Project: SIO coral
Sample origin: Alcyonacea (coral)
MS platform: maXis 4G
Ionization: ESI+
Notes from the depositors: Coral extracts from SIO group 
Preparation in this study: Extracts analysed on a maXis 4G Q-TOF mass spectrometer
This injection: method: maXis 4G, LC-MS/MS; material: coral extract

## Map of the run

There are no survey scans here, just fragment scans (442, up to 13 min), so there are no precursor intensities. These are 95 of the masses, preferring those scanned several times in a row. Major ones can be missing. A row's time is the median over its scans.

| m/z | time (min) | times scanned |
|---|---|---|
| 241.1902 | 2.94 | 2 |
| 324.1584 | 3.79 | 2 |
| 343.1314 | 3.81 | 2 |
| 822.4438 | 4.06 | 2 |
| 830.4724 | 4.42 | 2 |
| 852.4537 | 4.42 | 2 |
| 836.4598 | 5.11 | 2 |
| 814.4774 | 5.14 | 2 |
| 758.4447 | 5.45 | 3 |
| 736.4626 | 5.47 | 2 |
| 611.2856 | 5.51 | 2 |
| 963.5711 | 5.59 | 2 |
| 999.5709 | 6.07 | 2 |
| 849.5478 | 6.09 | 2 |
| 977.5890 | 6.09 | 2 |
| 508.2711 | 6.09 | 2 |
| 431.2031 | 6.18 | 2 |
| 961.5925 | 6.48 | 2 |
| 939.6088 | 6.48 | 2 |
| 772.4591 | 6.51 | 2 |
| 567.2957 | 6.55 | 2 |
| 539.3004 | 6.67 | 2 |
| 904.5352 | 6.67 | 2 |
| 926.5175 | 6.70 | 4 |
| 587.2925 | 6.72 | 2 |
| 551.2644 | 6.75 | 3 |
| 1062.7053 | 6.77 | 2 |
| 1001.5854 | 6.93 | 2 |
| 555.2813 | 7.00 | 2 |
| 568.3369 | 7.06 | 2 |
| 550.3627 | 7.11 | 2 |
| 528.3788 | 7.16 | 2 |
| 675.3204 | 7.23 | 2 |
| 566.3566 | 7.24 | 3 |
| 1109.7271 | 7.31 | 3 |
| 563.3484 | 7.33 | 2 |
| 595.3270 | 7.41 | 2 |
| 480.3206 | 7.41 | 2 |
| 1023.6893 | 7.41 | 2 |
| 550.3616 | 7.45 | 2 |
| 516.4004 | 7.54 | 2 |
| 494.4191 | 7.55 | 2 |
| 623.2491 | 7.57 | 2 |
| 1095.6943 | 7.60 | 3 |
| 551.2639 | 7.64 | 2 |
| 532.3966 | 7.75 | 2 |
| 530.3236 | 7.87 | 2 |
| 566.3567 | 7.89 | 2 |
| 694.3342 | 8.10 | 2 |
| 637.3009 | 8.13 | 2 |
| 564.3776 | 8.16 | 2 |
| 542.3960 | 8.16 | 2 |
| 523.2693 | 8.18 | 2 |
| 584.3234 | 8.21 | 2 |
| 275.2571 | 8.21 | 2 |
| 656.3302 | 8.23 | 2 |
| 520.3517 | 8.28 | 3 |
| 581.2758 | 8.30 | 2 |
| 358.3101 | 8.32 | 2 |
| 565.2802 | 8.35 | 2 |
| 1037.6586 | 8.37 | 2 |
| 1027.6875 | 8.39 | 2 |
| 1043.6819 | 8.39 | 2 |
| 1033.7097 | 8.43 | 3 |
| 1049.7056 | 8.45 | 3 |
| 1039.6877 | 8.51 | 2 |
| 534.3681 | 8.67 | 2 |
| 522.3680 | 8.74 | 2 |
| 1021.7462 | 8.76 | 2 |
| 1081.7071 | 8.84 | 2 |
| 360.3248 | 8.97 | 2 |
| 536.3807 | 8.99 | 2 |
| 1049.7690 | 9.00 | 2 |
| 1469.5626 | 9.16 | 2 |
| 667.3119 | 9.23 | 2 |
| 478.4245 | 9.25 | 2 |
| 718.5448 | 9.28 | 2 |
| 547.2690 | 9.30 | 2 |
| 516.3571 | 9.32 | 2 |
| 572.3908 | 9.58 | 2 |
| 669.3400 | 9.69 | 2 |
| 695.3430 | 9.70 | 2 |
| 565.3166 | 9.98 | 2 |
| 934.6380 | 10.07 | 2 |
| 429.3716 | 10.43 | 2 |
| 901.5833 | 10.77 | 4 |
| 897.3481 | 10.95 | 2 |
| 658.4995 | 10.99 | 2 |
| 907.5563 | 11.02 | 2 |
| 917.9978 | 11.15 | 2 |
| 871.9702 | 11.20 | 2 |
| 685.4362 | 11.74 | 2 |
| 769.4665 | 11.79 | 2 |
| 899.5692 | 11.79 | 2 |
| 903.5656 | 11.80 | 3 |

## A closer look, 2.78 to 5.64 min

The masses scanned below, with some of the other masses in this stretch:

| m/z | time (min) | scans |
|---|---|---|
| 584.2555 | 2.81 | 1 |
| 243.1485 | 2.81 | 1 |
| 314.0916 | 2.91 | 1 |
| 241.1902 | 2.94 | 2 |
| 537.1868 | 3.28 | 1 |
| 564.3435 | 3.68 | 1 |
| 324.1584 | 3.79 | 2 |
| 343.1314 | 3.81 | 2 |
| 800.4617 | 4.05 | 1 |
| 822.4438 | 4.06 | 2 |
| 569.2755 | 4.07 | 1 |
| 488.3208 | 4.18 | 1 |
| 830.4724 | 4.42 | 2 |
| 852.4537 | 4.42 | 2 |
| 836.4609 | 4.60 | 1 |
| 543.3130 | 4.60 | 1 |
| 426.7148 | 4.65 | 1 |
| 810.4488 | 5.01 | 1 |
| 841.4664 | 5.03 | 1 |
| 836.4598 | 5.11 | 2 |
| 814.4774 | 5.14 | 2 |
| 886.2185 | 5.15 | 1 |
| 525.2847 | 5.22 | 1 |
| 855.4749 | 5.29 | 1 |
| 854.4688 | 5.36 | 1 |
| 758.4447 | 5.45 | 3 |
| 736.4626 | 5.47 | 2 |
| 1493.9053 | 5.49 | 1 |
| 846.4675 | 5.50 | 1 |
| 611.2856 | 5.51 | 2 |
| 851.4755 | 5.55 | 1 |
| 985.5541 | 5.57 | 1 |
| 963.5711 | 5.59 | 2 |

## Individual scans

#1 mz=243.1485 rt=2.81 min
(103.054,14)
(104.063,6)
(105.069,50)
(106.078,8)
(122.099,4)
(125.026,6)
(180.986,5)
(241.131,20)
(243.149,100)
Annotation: Likely formula C15H18N2O ([M+H]+, ion C15H19N2O+).
Annotated peaks: 103.054 C8H7+; 105.069 C8H9+; 106.078 C8H10+•; 243.149 C15H19N2O+ precursor

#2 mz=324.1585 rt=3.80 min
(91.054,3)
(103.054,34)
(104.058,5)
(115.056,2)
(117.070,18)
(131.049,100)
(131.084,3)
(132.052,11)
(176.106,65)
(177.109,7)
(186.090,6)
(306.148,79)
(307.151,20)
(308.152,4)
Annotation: Likely formula C20H21NO3 ([M+H]+, ion C20H22NO3+).
Annotated peaks: 103.054 C8H7+; 117.070 C9H9+; 131.049 C9H7O+; 176.106 C11H14NO+; 186.090 C12H12NO+; 306.148 C20H20NO2+

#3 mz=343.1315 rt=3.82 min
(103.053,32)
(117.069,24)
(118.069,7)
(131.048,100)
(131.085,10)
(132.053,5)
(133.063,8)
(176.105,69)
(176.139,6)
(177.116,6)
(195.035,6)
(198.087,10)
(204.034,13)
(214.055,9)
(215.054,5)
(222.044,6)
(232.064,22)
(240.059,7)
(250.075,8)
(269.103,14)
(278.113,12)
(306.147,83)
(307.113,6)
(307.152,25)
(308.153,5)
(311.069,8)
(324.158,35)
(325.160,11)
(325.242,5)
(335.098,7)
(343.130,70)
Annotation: Tentative composition C18H20ClN4O+.
Annotated peaks: 103.053 C8H7+; 117.069 C9H9+; 131.048 C9H7O+; 131.085 C10H11+; 176.105 C9H12N4+•; 204.034 C12H9ClO+•; 232.064 C14H13ClO+•; 343.130 C18H20ClN4O+ precursor

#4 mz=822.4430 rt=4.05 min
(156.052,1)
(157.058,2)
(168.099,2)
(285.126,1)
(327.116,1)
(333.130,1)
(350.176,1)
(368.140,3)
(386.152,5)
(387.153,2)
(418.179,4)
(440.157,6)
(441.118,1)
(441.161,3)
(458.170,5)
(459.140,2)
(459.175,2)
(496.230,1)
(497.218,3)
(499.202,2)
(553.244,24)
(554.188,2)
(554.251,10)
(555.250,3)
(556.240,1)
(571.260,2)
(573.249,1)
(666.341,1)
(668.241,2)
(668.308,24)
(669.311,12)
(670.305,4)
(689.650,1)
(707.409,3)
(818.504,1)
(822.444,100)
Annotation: Likely formula C42H65N5O8S ([M+Na]+, ion C42H65N5NaO8S+).
Annotated peaks: 157.058 C4H10N2NaO3+; 168.099 C7H15NNaO2+; 459.140 C25H24NaO7+; 822.444 C42H65N5NaO8S+ precursor

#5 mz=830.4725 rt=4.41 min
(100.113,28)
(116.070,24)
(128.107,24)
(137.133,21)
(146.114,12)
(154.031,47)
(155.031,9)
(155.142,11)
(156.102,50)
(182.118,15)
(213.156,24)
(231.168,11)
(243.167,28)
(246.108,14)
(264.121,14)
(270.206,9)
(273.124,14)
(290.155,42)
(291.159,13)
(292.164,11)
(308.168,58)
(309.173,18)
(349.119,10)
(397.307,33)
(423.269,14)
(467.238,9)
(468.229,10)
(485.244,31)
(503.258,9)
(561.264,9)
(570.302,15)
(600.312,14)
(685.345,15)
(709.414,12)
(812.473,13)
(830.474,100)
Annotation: Likely formula C43H67N5O9S ([M+H]+, ion C43H68N5O9S+). Likely class: Peptidomimetics.
Annotated peaks: 116.070 C5H10NO2+; 128.107 C7H14NO+; 154.031 C7H8NOS+; 156.102 C8H14NO2+; 246.108 C9H16N3O5+; 270.206 C15H28NO3+; 273.124 C15H17N2O3+; 290.155 C17H24NOS+; 292.164 C15H22N3O3+; 308.168 C17H26NO2S+; 468.229 C26H34N3O3S+; 485.244 C27H37N2O4S+; 561.264 C28H39N3O9+•; 570.302 C32H44NO8+; 600.312 C33H46NO9+; 685.345 C35H51N5O7S+•; 830.474 C43H68N5O9S+ precursor

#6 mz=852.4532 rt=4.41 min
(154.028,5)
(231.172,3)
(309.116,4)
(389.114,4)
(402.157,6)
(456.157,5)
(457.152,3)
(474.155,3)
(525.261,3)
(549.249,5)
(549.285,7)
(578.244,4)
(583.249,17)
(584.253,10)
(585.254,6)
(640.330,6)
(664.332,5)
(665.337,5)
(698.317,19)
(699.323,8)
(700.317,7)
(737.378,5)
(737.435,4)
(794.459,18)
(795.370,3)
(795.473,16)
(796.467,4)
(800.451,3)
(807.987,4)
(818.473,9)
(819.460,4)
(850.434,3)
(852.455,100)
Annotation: Comes out with scan 5, and together they fit one molecule, C43H67N5O9S, as [M+H]+ there and [M+Na]+ here. The ion is then C43H67N5NaO9S+.
Annotated peaks: 578.244 C29H37N3NaO8+; 794.459 C42H67N4NaO7S+•; 852.455 C43H67N5NaO9S+ precursor

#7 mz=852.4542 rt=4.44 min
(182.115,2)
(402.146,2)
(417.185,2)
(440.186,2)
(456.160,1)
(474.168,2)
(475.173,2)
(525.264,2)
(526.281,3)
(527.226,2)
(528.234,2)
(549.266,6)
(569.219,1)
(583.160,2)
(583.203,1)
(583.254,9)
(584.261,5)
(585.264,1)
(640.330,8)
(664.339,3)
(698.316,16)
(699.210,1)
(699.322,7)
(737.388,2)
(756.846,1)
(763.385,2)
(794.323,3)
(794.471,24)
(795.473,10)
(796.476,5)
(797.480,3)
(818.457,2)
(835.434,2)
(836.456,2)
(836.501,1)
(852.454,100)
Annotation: Appears at about the same time as scan 5, and the two masses fit one molecule, C43H67N5O9S, as [M+H]+ there and [M+Na]+ here. The ion is then C43H67N5NaO9S+.
Annotated peaks: 182.115 C8H17NNaO2+; 794.471 C43H64N5O9+; 852.454 C43H67N5NaO9S+ precursor

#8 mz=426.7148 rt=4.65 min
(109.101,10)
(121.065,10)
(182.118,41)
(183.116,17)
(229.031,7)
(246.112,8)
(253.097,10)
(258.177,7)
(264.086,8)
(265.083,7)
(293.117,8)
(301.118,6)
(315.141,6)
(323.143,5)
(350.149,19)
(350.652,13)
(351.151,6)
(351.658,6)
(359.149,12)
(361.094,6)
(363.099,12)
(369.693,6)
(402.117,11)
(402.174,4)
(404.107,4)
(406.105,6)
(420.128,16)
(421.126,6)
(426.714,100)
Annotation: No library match. No formula scored well. By mass alone: 121.065 C8H9O+, 109.101 C8H13+.

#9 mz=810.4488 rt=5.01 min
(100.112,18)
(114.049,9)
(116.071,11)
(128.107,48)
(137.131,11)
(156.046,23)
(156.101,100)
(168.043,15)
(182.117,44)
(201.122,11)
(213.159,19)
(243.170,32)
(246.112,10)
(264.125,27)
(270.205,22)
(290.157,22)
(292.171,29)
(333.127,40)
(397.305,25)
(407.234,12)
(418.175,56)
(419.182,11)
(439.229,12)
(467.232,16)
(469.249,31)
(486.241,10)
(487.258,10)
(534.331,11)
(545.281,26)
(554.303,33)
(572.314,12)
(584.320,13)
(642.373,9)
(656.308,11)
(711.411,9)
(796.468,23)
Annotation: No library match. No formula scored well. By mass alone: 116.071 C5H10NO2+, 100.112 C6H14N+.

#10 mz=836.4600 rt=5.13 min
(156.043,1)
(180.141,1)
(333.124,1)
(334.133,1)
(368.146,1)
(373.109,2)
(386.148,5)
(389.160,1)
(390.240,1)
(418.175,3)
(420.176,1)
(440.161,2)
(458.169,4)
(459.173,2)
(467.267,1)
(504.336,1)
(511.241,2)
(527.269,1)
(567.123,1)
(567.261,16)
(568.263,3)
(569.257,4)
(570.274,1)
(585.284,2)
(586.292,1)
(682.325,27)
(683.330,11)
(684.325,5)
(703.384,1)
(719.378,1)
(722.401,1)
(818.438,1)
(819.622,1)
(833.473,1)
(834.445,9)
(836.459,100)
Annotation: Tentative composition C43H67N5NaO8S+. A better scan would help confirm this.
Annotated peaks: 684.325 C34H51N3NaO8S+; 836.459 C43H67N5NaO8S+ precursor
Structure candidates for C43H67N5O8S [M+Na]+, most likely first: Apratoxin S7, CCC(C)C1C(=O)N2CCCC2C(=O)OC(C(C)(C)C)CC(C)CC(O)CC2=NC(CCC(=O)NC(Cc3ccc(OC)cc3)C(=O)N(C)C(C)C(=O)N1C)CS2: 0.15; CCC(C)C1NC(=O)C(C)NC(=O)C(Cc2ccc(OC)cc2)NC(=O)CCC2CSC(=N2)C(C)(C)C(O)CC(C)CC(C(C)(C)C)OC(=O)C2CCCN2C1=O: 0.05; something else: 0.80

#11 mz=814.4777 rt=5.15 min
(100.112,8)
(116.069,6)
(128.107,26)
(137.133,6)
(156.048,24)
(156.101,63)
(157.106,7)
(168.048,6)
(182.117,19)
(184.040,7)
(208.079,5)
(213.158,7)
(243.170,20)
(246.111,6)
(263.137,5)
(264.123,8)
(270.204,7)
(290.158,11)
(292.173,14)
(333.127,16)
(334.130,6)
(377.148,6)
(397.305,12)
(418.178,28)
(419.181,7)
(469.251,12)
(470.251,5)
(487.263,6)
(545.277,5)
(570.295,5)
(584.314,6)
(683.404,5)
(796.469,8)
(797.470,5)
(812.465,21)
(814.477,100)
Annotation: [M+H]+ of C43H67N5O8S; a weak lead is Apratoxin S7, CCC(C)C1C(=O)N2CCCC2C(=O)OC(C(C)(C)C)CC(C)CC(O)CC2=NC(CCC(=O)NC(Cc3ccc(OC)cc3)C(=O)N(C)C(C)C(=O)N1C)CS2 or something close to it. Likely class: Peptidomimetics.
Annotated peaks: 100.112 C6H14N+; 128.107 C7H14NO+; 137.133 C10H17+; 156.048 C7H10NOS+; 156.101 C8H14NO2+; 168.048 C8H10NOS+; 182.117 C10H16NO2+; 208.079 C11H14NOS+; 243.170 C12H23N2O3+; 397.305 C22H41N2O4+; 545.277 C28H41N4O5S+; 584.314 C32H46N3O5S+; 796.469 C43H66N5O7S+; 814.477 C43H68N5O8S+ precursor
Structure candidates for C43H67N5O8S [M+H]+, most likely first: Apratoxin S7, CCC(C)C1C(=O)N2CCCC2C(=O)OC(C(C)(C)C)CC(C)CC(O)CC2=NC(CCC(=O)NC(Cc3ccc(OC)cc3)C(=O)N(C)C(C)C(=O)N1C)CS2: 0.26; something else: 0.74

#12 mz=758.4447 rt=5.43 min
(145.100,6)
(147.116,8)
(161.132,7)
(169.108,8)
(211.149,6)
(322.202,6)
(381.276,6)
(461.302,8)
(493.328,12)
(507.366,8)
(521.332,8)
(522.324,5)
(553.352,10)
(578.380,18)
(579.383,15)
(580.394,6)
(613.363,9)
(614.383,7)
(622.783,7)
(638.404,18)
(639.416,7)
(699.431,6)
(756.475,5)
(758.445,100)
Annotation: Tentative composition C40H65NNaO11+. Another ion of the same compound would help confirm this.
Annotated peaks: 145.100 C11H13+; 147.116 C11H15+; 161.132 C12H17+; 322.202 C18H28NO4+; 461.302 C29H42NaO3+; 521.332 C26H49O10+; 553.352 C34H49O6+; 578.380 C34H53NNaO5+; 579.383 C31H56NaO8+; 580.394 C34H55NNaO5+; 758.445 C40H65NNaO11+ precursor

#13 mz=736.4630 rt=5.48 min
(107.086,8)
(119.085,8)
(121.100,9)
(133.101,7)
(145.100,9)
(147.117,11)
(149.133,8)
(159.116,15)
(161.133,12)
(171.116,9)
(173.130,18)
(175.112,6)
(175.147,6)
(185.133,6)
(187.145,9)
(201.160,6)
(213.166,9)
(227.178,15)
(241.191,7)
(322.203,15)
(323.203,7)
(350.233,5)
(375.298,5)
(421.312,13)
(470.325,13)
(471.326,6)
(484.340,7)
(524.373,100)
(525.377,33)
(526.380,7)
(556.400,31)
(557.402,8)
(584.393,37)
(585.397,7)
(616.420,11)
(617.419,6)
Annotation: Tentative composition C40H66NO11+.
Annotated peaks: 107.086 C8H11+; 119.085 C9H11+; 121.100 C9H13+; 133.101 C10H13+; 145.100 C11H13+; 147.117 C11H15+; 149.133 C11H17+; 159.116 C12H15+; 171.116 C13H15+; 175.147 C13H19+; 185.133 C14H17+; 227.178 C17H23+; 350.233 C20H32NO4+; 470.325 C29H44NO4+; 484.340 C30H46NO4+; 524.373 C33H50NO4+; 556.400 C34H54NO5+; 584.393 C35H54NO6+; 616.420 C36H58NO7+

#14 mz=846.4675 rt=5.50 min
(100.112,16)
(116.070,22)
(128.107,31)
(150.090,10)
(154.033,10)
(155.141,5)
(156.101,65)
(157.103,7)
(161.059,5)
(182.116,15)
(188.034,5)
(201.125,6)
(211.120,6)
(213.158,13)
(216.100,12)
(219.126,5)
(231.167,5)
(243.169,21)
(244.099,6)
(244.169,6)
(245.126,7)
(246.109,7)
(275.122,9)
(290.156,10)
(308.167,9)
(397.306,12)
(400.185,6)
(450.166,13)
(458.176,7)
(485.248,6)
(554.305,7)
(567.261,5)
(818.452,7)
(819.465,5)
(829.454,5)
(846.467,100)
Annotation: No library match. No formula scored well. By mass alone: 128.107 C7H14NO+, 116.070 C5H10NO2+, 100.112 C6H14N+.

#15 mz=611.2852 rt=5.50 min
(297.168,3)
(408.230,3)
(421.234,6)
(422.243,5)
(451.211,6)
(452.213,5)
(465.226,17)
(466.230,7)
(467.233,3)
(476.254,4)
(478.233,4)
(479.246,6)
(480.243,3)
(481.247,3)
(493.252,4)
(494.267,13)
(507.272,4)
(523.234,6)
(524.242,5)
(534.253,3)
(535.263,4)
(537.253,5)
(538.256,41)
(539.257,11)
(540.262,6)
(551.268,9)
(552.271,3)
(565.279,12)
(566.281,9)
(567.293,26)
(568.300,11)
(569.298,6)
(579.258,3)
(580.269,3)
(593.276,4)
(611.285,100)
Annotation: Likely formula C35H38N4O6 ([M+H]+, ion C35H39N4O6+).
Annotated peaks: 297.168 C16H25O5+; 408.230 C29H30NO+; 422.243 C25H32N3O3+; 478.233 C27H32N3O5+; 479.246 C32H33NO3+•; 480.243 C34H30N3+; 481.247 C31H33N2O3+; 494.267 C33H36NO3+; 523.234 C31H31N4O4+; 524.242 C33H34NO5+; 538.256 C34H36NO5+; 565.279 C34H37N4O4+; 567.293 C34H39N4O4+; 579.258 C34H35N4O5+; 593.276 C35H37N4O5+; 611.285 C35H39N4O6+ precursor

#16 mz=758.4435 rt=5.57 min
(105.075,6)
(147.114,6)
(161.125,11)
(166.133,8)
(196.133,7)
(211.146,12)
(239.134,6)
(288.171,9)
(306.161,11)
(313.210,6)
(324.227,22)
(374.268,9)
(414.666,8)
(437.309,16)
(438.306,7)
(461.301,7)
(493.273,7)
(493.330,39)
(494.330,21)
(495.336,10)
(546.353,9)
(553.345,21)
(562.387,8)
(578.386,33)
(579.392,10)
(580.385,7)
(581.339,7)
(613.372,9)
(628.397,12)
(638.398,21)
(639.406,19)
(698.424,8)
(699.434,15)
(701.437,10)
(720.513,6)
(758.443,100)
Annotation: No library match. No formula scored well. Mass differences fit C2H4O2 to 698.424. By mass alone: 166.133 C9H16N3+.

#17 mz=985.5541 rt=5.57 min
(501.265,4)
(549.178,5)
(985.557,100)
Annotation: Likely formula C51H78N8O8S ([M+Na]+, ion C51H78N8NaO8S+). Another ion of the same compound would help confirm this.

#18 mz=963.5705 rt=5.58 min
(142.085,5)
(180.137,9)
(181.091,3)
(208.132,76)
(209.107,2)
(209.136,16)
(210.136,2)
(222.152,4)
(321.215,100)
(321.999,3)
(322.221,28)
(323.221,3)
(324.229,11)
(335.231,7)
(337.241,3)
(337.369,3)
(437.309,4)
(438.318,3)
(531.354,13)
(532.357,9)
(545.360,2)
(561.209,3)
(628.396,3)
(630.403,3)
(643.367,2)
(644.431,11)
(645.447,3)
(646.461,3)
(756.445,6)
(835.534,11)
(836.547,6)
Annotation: Appears at about the same time as scan 17, and the two masses fit one molecule, C51H78N8O8S, as [M+Na]+ there and [M+H]+ here. So this ion is probably C51H79N8O8S+.
Annotated peaks: 180.137 C11H18NO+; 222.152 C10H24NO2S+

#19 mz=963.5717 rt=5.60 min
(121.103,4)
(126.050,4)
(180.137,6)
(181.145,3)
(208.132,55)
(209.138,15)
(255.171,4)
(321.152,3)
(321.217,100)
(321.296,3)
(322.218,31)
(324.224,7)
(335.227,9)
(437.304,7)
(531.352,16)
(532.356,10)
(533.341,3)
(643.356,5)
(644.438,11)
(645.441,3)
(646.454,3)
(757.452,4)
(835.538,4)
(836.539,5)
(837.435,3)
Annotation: Comes out with scan 17, and together they fit one molecule, C51H78N8O8S, as [M+Na]+ there and [M+H]+ here. That would make the ion C51H79N8O8S+.
Annotated peaks: 180.137 C11H18NO+; 335.227 C14H31N4O5+; 836.539 C49H70N7O5+

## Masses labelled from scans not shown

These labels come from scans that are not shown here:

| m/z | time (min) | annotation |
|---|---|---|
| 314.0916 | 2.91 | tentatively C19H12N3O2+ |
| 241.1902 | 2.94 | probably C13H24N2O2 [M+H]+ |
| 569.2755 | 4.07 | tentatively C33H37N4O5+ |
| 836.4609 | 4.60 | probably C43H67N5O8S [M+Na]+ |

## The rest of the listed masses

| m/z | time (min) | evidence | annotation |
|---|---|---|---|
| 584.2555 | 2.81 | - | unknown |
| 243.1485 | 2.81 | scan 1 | probably C15H18N2O [M+H]+ |
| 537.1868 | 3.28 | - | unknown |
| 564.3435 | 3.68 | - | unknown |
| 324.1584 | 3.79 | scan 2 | probably C20H21NO3 [M+H]+ |
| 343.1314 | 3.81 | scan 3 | tentatively C18H20ClN4O+ |
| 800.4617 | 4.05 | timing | probably [M+H]+ of the molecule that gives 822.4438 (C42H65N5O8S) |
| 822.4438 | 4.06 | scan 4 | probably C42H65N5O8S [M+Na]+ |
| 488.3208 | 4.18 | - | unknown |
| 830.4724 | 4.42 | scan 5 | probably C43H67N5O9S [M+H]+ |
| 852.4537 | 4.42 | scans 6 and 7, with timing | probably [M+Na]+ of the molecule that gives 830.4724 (C43H67N5O9S) |
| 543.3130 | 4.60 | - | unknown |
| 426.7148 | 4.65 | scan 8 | unknown |
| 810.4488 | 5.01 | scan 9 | unknown |
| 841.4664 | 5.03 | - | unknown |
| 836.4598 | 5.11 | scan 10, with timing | probably [M+Na]+ of the molecule that gives 814.4774 (tentatively Apratoxin S7 or an isomer) |
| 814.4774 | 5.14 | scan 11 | tentatively Apratoxin S7 or an isomer, C43H67N5O8S [M+H]+ |
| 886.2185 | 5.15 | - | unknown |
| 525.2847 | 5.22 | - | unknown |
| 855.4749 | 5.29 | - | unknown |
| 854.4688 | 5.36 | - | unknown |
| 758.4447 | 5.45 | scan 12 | tentatively C40H65NNaO11+ |
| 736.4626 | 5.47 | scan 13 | tentatively C40H66NO11+ |
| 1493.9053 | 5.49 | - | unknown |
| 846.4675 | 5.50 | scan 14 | unknown |
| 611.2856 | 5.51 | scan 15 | probably C35H38N4O6 [M+H]+ |
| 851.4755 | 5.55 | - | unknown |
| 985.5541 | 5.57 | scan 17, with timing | probably [M+Na]+ of the molecule that gives 963.5711 (C51H78N8O8S) |
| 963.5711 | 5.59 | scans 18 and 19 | probably C51H78N8O8S [M+H]+ |

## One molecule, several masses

- At 4.06 min, 2 masses probably come from one molecule, C42H65N5O8S: 822.4438 [M+Na]+ and 800.4617 [M+H]+.
- At 4.42 min, 2 masses probably come from one molecule, C43H67N5O9S: 830.4724 [M+H]+ and 852.4537 [M+Na]+.
- At 5.14 min, 2 masses probably come from one molecule, tentatively Apratoxin S7 or an isomer (C43H67N5O8S): 814.4774 [M+H]+ and 836.4598 [M+Na]+.
- At 5.59 min, 2 masses probably come from one molecule, C51H78N8O8S: 963.5711 [M+H]+ and 985.5541 [M+Na]+.